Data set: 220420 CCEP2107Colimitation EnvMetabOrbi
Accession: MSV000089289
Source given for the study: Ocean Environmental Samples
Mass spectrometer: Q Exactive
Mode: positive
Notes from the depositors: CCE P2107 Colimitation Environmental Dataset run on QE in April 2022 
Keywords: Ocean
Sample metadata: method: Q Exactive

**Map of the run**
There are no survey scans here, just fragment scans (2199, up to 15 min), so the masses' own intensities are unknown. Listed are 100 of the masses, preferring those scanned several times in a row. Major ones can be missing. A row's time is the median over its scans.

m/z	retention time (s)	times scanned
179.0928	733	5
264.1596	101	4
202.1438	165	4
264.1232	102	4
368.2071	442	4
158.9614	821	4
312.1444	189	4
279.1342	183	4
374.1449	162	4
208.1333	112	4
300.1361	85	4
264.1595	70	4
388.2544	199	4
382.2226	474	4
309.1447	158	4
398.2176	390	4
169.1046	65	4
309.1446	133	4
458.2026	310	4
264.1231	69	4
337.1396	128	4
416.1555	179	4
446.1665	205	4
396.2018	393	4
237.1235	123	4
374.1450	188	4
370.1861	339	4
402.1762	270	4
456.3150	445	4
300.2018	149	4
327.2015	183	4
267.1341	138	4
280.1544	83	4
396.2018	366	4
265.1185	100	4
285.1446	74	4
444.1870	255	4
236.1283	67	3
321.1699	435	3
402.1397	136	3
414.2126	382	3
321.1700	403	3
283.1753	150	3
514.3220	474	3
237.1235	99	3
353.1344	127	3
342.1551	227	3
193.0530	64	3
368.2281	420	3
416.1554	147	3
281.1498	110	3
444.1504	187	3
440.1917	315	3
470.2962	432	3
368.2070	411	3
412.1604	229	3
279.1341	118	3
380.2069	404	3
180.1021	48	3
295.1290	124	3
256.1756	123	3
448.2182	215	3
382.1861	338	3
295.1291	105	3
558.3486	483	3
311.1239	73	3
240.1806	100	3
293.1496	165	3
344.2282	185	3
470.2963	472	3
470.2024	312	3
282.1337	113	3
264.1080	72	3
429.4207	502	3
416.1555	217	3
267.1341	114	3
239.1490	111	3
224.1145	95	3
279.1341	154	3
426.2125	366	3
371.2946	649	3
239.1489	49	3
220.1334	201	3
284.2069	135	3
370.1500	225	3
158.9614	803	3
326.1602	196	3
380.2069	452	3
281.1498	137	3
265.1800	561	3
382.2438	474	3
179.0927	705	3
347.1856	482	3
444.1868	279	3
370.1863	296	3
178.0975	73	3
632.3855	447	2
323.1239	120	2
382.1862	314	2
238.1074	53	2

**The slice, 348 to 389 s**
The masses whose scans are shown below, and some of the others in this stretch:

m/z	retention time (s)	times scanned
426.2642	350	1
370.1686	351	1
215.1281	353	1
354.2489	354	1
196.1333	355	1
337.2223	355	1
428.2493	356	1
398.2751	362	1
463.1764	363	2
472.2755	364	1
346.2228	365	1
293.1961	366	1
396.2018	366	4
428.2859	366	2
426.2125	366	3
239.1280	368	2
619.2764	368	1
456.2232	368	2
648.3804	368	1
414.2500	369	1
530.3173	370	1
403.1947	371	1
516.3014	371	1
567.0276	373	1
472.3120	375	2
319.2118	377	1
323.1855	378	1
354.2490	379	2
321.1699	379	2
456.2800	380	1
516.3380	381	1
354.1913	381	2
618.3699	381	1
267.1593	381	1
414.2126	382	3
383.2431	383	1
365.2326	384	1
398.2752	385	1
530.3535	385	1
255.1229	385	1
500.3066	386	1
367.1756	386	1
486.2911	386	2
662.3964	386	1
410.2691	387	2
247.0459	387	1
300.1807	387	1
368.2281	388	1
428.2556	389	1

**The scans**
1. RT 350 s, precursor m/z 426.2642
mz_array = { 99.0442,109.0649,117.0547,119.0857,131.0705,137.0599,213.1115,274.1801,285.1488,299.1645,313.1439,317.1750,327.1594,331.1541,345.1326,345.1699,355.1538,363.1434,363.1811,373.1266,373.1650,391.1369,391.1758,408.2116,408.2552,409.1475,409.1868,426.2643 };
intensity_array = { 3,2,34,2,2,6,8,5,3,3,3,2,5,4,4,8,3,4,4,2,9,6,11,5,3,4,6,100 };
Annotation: Small ions: 137.0599 C8H9O2+, 131.0705 C6H11O3+, 119.0857 C9H11+, 117.0547 C5H9O3+, 109.0649 C7H9O+, 99.0442 C5H7O2+.

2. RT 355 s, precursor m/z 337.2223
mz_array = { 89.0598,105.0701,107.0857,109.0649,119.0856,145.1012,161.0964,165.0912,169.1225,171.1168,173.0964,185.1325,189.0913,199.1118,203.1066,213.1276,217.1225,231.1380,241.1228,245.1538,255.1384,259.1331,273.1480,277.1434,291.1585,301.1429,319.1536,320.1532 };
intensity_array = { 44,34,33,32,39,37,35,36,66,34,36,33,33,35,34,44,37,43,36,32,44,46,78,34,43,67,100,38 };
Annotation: Ion C16H33O7+, likely [M+H]+ of C16H32O7; structure open.

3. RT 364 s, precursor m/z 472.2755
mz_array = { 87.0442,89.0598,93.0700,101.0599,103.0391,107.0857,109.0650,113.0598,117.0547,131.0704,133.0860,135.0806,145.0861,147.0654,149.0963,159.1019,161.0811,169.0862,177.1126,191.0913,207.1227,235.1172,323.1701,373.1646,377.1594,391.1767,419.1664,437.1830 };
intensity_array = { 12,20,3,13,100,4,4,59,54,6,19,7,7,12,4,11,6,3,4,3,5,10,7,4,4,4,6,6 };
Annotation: Ion C20H42NO11+, likely [M+NH4]+ of C20H38O11; structure open.
Possible structures for C20H38O11 [M+NH4]+ (probability): 0.08 CCOC(=O)CCOCCOCCOCCOCCOCCOCCOCC(=O)OC; 0.04 COC(=O)CCOCCOCCOCCOCCOCCOCCOCCC(=O)OC; 0.88 not listed
Fragment ions: 87.0442 C4H7O2+; 89.0598 C4H9O2+; 101.0599 C5H9O2+; 103.0391 C4H7O3+; 113.0598 C6H9O2+; 117.0547 C5H9O3+; 131.0704 C6H11O3+; 133.0860 C6H13O3+; 135.0806 C9H11O+; 145.0861 C7H13O3+; 147.0654 C6H11O4+; 149.0963 C10H13O+; 159.1019 C8H15O3+; 161.0811 C7H13O4+; 207.1227 C9H19O5+; 235.1172 C10H19O6+; 323.1701 C14H27O8+

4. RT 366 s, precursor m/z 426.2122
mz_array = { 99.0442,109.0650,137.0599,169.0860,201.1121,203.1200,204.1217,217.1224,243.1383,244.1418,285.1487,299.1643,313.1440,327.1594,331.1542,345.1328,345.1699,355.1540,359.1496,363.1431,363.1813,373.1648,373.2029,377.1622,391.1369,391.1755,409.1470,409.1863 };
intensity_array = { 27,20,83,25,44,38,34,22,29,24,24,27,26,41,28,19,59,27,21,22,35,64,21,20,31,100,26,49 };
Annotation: Ion C21H32NO8+, likely [M+NH4]+ of C21H28O8; structure open.
Fragment ions: 99.0442 C5H7O2+; 109.0650 C7H9O+; 137.0599 C8H9O2+; 169.0860 C9H13O3+; 201.1121 C10H17O4+; 217.1224 C14H17O2+; 243.1383 C16H19O2+; 285.1487 C18H21O3+; 299.1643 C19H23O3+; 313.1440 C19H21O4+; 327.1594 C20H23O4+; 331.1542 C19H23O5+; 345.1328 C19H21O6+; 345.1699 C20H25O5+; 355.1540 C21H23O5+; 359.1496 C20H23O6+; 363.1431 C19H23O7+; 363.1813 C20H27O6+ (CH5NO2 lost); 373.1648 C21H25O6+ (2 H2O + NH3 lost); 391.1755 C21H27O7+ (H2O + NH3 lost); 409.1863 C21H29O8+ (NH3 lost)

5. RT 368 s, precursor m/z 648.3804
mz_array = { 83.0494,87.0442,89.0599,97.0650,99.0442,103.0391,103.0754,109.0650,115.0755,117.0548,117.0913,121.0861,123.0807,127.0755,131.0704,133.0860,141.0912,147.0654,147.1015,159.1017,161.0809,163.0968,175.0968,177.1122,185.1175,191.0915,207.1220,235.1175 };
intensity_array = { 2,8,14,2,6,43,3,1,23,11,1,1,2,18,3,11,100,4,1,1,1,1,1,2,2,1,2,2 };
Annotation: Ion C28H58NO15+, likely [M+NH4]+ of C28H54O15; structure open. A better scan would help confirm this.
Fragment ions: 87.0442 C4H7O2+; 89.0599 C4H9O2+; 99.0442 C5H7O2+; 103.0391 C4H7O3+; 115.0755 C6H11O2+; 117.0548 C5H9O3+; 127.0755 C7H11O2+; 133.0860 C6H13O3+; 141.0912 C8H13O2+

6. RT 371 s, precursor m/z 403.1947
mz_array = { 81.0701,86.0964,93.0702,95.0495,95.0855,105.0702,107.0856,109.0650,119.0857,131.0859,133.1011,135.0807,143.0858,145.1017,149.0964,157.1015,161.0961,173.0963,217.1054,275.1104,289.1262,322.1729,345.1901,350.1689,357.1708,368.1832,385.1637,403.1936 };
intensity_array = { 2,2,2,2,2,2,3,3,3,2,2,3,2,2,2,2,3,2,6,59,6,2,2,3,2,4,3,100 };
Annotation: Ion C17H32NaO9+, likely [M+Na]+ of C17H32O9; structure open. This ion alone may not settle the call.
Fragment ions: 105.0702 C8H9+; 107.0856 C8H11+; 109.0650 C7H9O+; 119.0857 C9H11+; 133.1011 C10H13+; 135.0807 C9H11O+; 145.1017 C11H13+; 161.0961 C11H13O+; 217.1054 C8H18NaO5+; 275.1104 C10H20NaO7+; 289.1262 C11H22NaO7+; 345.1901 C17H29O7+; 403.1936 precursor

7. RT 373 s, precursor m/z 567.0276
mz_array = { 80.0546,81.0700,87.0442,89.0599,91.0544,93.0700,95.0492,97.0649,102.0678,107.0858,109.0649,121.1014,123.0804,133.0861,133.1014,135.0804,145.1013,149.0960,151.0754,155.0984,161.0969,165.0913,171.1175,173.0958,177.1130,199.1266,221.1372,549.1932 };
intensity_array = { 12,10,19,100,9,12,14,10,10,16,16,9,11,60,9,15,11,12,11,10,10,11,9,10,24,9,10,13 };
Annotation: Small ions: 173.0958 C12H13O+, 171.1175 C13H15+, 165.0913 C10H13O2+, 151.0754 C9H11O2+, 149.0960 C10H13O+, 145.1013 C11H13+, 135.0804 C9H11O+, 133.1014 C10H13+, 133.0861 C6H13O3+, 123.0804 C8H11O+, 121.1014 C9H13+, 109.0649 C7H9O+, 107.0858 C8H11+, 97.0649 C6H9O+, 95.0492 C6H7O+, 93.0700 C7H9+, 91.0544 C7H7+, 89.0599 C4H9O2+, 87.0442 C4H7O2+, 81.0700 C6H9+. Often a marker: 133.0861 (polyethylene glycol unit), 89.0599 (polyethylene glycol unit); isomers are possible.

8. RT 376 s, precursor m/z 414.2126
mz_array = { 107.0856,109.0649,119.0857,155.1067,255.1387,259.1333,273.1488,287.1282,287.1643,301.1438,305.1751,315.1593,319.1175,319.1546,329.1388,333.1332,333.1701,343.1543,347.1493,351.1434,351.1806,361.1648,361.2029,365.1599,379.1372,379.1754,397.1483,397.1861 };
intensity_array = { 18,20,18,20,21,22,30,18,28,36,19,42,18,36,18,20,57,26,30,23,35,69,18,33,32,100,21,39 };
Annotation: Ion C20H32NO8+, likely [M+NH4]+ of C20H28O8; structure open.
Fragment ions: 107.0856 C8H11+; 109.0649 C7H9O+; 119.0857 C9H11+; 155.1067 C9H15O2+; 255.1387 C17H19O2+; 273.1488 C17H21O3+; 287.1282 C17H19O4+; 287.1643 C18H23O3+; 301.1438 C18H21O4+; 305.1751 C18H25O4+; 315.1593 C19H23O4+; 319.1175 C17H19O6+; 319.1546 C18H23O5+; 329.1388 C19H21O5+; 333.1332 C18H21O6+; 333.1701 C19H25O5+; 343.1543 C20H23O5+; 347.1493 C19H23O6+; 351.1434 C18H23O7+; 351.1806 C19H27O6+ (CH5NO2 lost); 361.1648 C20H25O6+ (2 H2O + NH3 lost); 365.1599 C19H25O7+; 379.1754 C20H27O7+ (H2O + NH3 lost); 397.1861 C20H29O8+ (NH3 lost)

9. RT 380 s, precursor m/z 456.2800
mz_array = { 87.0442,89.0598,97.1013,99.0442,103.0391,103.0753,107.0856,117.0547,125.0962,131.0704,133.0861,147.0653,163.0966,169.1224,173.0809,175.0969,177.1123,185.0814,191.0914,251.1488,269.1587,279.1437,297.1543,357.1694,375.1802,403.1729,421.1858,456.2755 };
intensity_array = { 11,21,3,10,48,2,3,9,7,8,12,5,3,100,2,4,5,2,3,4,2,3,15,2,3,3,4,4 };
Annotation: Ion C20H42NO10+, likely [M+NH4]+ of C20H38O10; structure open.
Fragment ions: 87.0442 C4H7O2+; 89.0598 C4H9O2+; 99.0442 C5H7O2+; 103.0391 C4H7O3+; 117.0547 C5H9O3+; 125.0962 C8H13O+; 131.0704 C6H11O3+; 133.0861 C6H13O3+; 147.0653 C6H11O4+; 169.1224 C10H17O2+; 175.0969 C8H15O4+; 177.1123 C8H17O4+; 251.1488 C11H23O6+; 297.1543 C12H25O8+; 456.2755 precursor

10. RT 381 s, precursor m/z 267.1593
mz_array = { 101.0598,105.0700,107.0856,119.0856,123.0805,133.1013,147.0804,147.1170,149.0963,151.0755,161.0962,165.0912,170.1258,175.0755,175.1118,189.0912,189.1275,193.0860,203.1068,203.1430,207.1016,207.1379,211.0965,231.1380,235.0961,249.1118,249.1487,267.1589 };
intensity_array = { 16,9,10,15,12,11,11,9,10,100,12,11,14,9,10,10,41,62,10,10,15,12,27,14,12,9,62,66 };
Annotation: The ion is C15H23O4+.
Fragment ions: 101.0598 C5H9O2+; 105.0700 C8H9+; 107.0856 C8H11+; 119.0856 C9H11+; 123.0805 C8H11O+; 133.1013 C10H13+; 147.0804 C10H11O+; 147.1170 C11H15+; 149.0963 C10H13O+; 151.0755 C9H11O2+; 161.0962 C11H13O+; 165.0912 C10H13O2+; 175.1118 C12H15O+ (C3H8O3 lost); 189.0912 C12H13O2+; 189.1275 C13H17O+ (C2H6O3 lost); 193.0860 C11H13O3+ (C4H10O lost); 203.1068 C13H15O2+; 203.1430 C14H19O+ (CH2O2 + H2O lost); 207.1016 C12H15O3+ (C3H8O lost); 207.1379 C13H19O2+ (C2H4O2 lost); 211.0965 C11H15O4+ (C4H8 lost); 231.1380 C15H19O2+ (2 H2O lost); 249.1487 C15H21O3+ (H2O lost); 267.1589 precursor

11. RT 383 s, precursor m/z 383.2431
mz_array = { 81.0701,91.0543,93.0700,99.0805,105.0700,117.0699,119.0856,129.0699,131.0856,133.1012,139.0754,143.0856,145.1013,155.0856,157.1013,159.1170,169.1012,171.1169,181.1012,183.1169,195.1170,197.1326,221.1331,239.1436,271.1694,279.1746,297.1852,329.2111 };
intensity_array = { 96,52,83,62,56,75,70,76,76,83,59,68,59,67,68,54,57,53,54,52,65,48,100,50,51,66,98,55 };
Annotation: Ion C21H35O6+, likely [M+H]+ of C21H34O6; structure open.
Possible structures for C21H34O6 [M+H]+ (probability): 0.10 COC(=O)CCCC=CCC1C(O)CC(O)C1C=CC(O)CCCC(C)=O; 0.90 not listed
Fragment ions: 81.0701 C6H9+; 91.0543 C7H7+; 93.0700 C7H9+; 99.0805 C6H11O+; 105.0700 C8H9+; 117.0699 C9H9+; 119.0856 C9H11+; 129.0699 C10H9+; 131.0856 C10H11+; 133.1012 C10H13+; 139.0754 C8H11O2+; 143.0856 C11H11+; 145.1013 C11H13+; 155.0856 C12H11+; 157.1013 C12H13+; 159.1170 C12H15+; 169.1012 C13H13+; 171.1169 C13H15+; 181.1012 C14H13+; 183.1169 C14H15+; 195.1170 C15H15+; 197.1326 C15H17+; 271.1694 C18H23O2+; 279.1746 C20H23O+; 297.1852 C20H25O2+; 329.2111 C21H29O3+ (3 H2O lost)

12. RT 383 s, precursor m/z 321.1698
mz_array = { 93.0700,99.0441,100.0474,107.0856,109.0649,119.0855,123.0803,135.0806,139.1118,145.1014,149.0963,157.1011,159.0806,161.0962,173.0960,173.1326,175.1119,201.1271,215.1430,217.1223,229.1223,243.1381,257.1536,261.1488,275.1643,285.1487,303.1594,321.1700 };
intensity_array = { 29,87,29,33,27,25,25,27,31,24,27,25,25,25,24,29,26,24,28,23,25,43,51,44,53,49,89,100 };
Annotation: The ion is C18H25O5+.
Fragment ions: 93.0700 C7H9+; 99.0441 C5H7O2+; 107.0856 C8H11+; 109.0649 C7H9O+; 119.0855 C9H11+; 123.0803 C8H11O+; 135.0806 C9H11O+; 139.1118 C9H15O+; 145.1014 C11H13+; 149.0963 C10H13O+; 157.1011 C12H13+; 159.0806 C11H11O+; 161.0962 C11H13O+; 173.0960 C12H13O+; 173.1326 C13H17+; 175.1119 C12H15O+; 201.1271 C14H17O+; 215.1430 C15H19O+; 217.1223 C14H17O2+; 229.1223 C15H17O2+ (C3H8O3 lost); 243.1381 C16H19O2+ (C2H6O3 lost); 257.1536 C17H21O2+ (CH2O2 + H2O lost); 261.1488 C16H21O3+ (C2H4O2 lost); 275.1643 C17H23O3+ (CH2O2 lost); 285.1487 C18H21O3+ (2 H2O lost); 303.1594 C18H23O4+ (H2O lost); 321.1700 precursor

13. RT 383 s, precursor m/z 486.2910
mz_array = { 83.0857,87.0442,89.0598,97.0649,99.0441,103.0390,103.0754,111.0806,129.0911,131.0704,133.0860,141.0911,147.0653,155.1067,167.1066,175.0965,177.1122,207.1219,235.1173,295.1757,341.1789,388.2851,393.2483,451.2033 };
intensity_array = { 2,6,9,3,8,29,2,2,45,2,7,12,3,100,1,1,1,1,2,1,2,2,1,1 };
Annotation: Ion C21H44NO11+, likely [M+NH4]+ of C21H40O11; structure open. Class: Carboxylic acids and derivatives.
Fragment ions: 87.0442 C4H7O2+; 89.0598 C4H9O2+; 99.0441 C5H7O2+; 103.0390 C4H7O3+; 129.0911 C7H13O2+; 133.0860 C6H13O3+; 141.0911 C8H13O2+; 155.1067 C9H15O2+

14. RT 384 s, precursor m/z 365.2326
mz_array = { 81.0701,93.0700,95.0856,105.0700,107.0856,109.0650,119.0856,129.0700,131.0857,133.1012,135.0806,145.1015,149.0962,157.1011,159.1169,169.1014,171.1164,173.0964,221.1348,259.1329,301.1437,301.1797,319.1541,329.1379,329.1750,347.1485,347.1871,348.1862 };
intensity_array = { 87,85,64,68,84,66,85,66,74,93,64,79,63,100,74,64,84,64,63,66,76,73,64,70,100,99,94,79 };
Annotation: Tentative composition C21H33O5+.
Fragment ions: 81.0701 C6H9+; 93.0700 C7H9+; 95.0856 C7H11+; 105.0700 C8H9+; 107.0856 C8H11+; 109.0650 C7H9O+; 119.0856 C9H11+; 129.0700 C10H9+; 131.0857 C10H11+; 133.1012 C10H13+; 135.0806 C9H11O+; 145.1015 C11H13+; 149.0962 C10H13O+; 157.1011 C12H13+; 159.1169 C12H15+; 169.1014 C13H13+; 171.1164 C13H15+; 173.0964 C12H13O+; 301.1797 C19H25O3+

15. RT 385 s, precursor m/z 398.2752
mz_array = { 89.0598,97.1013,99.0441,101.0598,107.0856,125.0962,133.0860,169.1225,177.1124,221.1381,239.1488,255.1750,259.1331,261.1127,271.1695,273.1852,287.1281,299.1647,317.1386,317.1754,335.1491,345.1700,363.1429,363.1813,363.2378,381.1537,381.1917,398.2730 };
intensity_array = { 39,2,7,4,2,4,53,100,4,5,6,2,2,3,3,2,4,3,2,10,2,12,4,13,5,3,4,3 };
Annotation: Ion C18H40NO8+, likely [M+NH4]+ of C18H36O8; structure open.
Fragment ions: 89.0598 C4H9O2+; 99.0441 C5H7O2+; 125.0962 C8H13O+; 133.0860 C6H13O3+; 169.1225 C10H17O2+; 177.1124 C8H17O4+; 221.1381 C10H21O5+; 239.1488 C10H23O6+; 363.2378 C18H35O7+ (H2O + NH3 lost); 398.2730 precursor

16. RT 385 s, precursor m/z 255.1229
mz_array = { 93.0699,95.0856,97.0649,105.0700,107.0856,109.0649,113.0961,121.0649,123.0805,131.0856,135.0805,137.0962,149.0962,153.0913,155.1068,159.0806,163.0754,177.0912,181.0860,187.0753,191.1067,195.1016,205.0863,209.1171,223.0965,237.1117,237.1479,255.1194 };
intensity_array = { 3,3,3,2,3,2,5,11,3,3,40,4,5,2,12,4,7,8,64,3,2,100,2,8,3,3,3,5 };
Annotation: Ion C13H19O5+, likely [M+H]+ of C13H18O5; structure open.
Fragment ions: 113.0961 C7H13O+; 121.0649 C8H9O+; 135.0805 C9H11O+; 137.0962 C9H13O+; 149.0962 C10H13O+; 155.1068 C9H15O2+; 159.0806 C11H11O+; 163.0754 C10H11O2+ (C3H8O3 lost); 177.0912 C11H13O2+ (C2H6O3 lost); 181.0860 C10H13O3+ (C3H6O2 lost); 195.1016 C11H15O3+ (C2H4O2 lost); 209.1171 C12H17O3+ (CH2O2 lost)

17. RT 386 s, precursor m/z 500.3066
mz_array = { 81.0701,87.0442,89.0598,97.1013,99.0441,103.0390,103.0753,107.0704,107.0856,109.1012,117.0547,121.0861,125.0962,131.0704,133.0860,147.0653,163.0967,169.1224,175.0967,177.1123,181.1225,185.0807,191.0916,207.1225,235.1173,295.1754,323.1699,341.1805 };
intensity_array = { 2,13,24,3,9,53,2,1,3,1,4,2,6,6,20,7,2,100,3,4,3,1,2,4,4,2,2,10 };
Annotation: Ion C22H46NO11+, likely [M+NH4]+ of C22H42O11; structure open.
Fragment ions: 87.0442 C4H7O2+; 89.0598 C4H9O2+; 99.0441 C5H7O2+; 103.0390 C4H7O3+; 117.0547 C5H9O3+; 125.0962 C8H13O+; 131.0704 C6H11O3+; 133.0860 C6H13O3+; 147.0653 C6H11O4+; 169.1224 C10H17O2+; 235.1173 C10H19O6+; 341.1805 C14H29O9+

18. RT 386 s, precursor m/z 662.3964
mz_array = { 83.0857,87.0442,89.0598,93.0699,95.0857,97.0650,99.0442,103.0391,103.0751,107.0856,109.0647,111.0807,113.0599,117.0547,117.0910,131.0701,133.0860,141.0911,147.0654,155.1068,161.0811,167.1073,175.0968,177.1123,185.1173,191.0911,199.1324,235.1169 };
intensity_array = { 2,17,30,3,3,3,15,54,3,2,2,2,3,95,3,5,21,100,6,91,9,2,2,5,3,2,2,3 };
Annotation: Ion C29H60NO15+, likely [M+NH4]+ of C29H56O15; structure open. Class: Carboxylic acids and derivatives. A better scan would help confirm this.
Possible structures for C29H56O15 [M+NH4]+ (probability): 0.15 COC(=O)COCCOCCOCCOCCOCCOCCOCCOCCOCCOCCOCC(=O)OC(C)(C)C; 0.04 CC(C)(C)OC(=O)COCCOCCOCCOCCOCCOCCOCCOCCOCCOCCOCCC(=O)O; 0.03 C=COCCOCCOCCOCCOCCOCCOCCOCCOCCOCCOCCOCCOCC(=O)OC; 0.78 not listed
Fragment ions: 87.0442 C4H7O2+; 89.0598 C4H9O2+; 99.0442 C5H7O2+; 103.0391 C4H7O3+; 117.0547 C5H9O3+; 131.0701 C6H11O3+; 133.0860 C6H13O3+; 141.0911 C8H13O2+; 147.0654 C6H11O4+; 155.1068 C9H15O2+; 161.0811 C7H13O4+; 177.1123 C8H17O4+

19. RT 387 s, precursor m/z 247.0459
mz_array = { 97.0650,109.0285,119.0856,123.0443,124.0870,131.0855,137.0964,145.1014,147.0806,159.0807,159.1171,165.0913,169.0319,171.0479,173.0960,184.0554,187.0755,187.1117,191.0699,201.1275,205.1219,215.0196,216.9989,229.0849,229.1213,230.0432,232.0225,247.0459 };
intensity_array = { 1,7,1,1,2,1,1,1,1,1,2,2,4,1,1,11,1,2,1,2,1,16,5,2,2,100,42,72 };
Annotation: Ion C10H15O3S2+, likely [M+H]+ of C10H14O3S2; structure open. Class: Benzene and substituted derivatives.
Possible structures for C10H14O3S2 [M+H]+ (probability): 0.22 COc1cc([S+](C)[O-])c(OC)cc1SC (in silico); 0.78 not listed
Fragment ions: 109.0285 C6H5O2+; 169.0319 C8H9O2S+ (C2H6OS lost); 184.0554 C9H12O2S+•; 215.0196 C9H11O2S2+ (CH4O lost); 216.9989 C8H9O3S2+ (C2H6 lost); 230.0432 C10H14O2S2+•; 232.0225 C9H12O3S2+•; 247.0459 precursor

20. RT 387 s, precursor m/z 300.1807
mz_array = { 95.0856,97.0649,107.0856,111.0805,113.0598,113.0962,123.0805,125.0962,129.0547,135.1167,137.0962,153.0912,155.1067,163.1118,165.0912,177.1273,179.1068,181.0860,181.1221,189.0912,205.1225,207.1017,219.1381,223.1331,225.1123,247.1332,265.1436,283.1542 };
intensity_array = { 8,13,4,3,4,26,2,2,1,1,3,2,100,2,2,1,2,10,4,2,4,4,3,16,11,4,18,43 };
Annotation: Ion C15H26NO5+, likely [M+NH4]+ of C15H22O5; structure open.
Fragment ions: 95.0856 C7H11+; 97.0649 C6H9O+; 107.0856 C8H11+; 113.0962 C7H13O+; 155.1067 C9H15O2+; 181.0860 C10H13O3+; 207.1017 C12H15O3+; 223.1331 C13H19O3+ (C2H7NO2 lost); 225.1123 C12H17O4+ (C3H9NO lost); 247.1332 C15H19O3+ (2 H2O + NH3 lost); 265.1436 C15H21O4+ (H2O + NH3 lost); 283.1542 C15H23O5+ (NH3 lost)

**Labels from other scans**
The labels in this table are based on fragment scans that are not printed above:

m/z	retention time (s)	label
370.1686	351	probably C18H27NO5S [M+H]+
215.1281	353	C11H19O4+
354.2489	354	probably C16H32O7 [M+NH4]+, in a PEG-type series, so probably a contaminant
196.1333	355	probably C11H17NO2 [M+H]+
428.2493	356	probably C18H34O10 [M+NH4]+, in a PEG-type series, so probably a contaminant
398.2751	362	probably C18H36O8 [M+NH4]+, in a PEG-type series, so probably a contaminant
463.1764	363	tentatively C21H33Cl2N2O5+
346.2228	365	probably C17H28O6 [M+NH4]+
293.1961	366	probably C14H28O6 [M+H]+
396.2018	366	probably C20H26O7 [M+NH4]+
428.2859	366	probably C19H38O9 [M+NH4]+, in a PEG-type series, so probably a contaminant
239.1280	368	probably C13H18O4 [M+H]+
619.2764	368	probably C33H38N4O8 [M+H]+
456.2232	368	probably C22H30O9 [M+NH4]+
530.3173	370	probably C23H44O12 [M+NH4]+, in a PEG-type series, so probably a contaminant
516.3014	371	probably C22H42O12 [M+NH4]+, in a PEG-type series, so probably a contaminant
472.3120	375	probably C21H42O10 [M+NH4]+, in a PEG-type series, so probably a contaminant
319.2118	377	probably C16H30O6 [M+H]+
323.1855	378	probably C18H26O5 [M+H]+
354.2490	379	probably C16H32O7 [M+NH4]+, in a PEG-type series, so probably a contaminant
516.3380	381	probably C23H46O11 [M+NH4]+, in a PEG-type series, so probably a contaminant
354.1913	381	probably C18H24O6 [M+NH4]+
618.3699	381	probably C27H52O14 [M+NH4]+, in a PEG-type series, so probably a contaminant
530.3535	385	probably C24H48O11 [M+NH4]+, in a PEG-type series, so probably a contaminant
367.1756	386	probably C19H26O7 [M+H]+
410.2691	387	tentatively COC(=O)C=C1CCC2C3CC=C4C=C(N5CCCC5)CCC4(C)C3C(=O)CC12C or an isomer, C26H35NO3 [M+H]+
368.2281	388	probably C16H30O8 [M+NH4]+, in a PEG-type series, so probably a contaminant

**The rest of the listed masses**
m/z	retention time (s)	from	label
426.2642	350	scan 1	no label
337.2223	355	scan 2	probably C16H32O7 [M+H]+
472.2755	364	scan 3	probably C20H38O11 [M+NH4]+, in a PEG-type series, so probably a contaminant
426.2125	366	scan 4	probably C21H28O8 [M+NH4]+
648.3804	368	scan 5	probably C28H54O15 [M+NH4]+, in a PEG-type series, so probably a contaminant
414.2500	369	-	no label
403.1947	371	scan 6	probably C17H32O9 [M+Na]+
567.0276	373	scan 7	no label
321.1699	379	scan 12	C18H25O5+
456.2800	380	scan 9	probably C20H38O10 [M+NH4]+, in a PEG-type series, so probably a contaminant
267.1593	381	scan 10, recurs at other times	C15H23O4+ (perhaps background, or a peak's tail)
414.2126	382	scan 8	probably C20H28O8 [M+NH4]+
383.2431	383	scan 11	probably C21H34O6 [M+H]+
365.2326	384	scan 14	tentatively C21H33O5+
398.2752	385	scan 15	probably C18H36O8 [M+NH4]+, in a PEG-type series, so probably a contaminant
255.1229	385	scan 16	probably C13H18O5 [M+H]+
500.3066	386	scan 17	probably C22H42O11 [M+NH4]+, in a PEG-type series, so probably a contaminant
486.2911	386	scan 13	probably C21H40O11 [M+NH4]+, in a PEG-type series, so probably a contaminant
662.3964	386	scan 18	probably C29H56O15 [M+NH4]+, in a PEG-type series, so probably a contaminant
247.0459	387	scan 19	probably C10H14O3S2 [M+H]+
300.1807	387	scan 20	probably C15H22O5 [M+NH4]+
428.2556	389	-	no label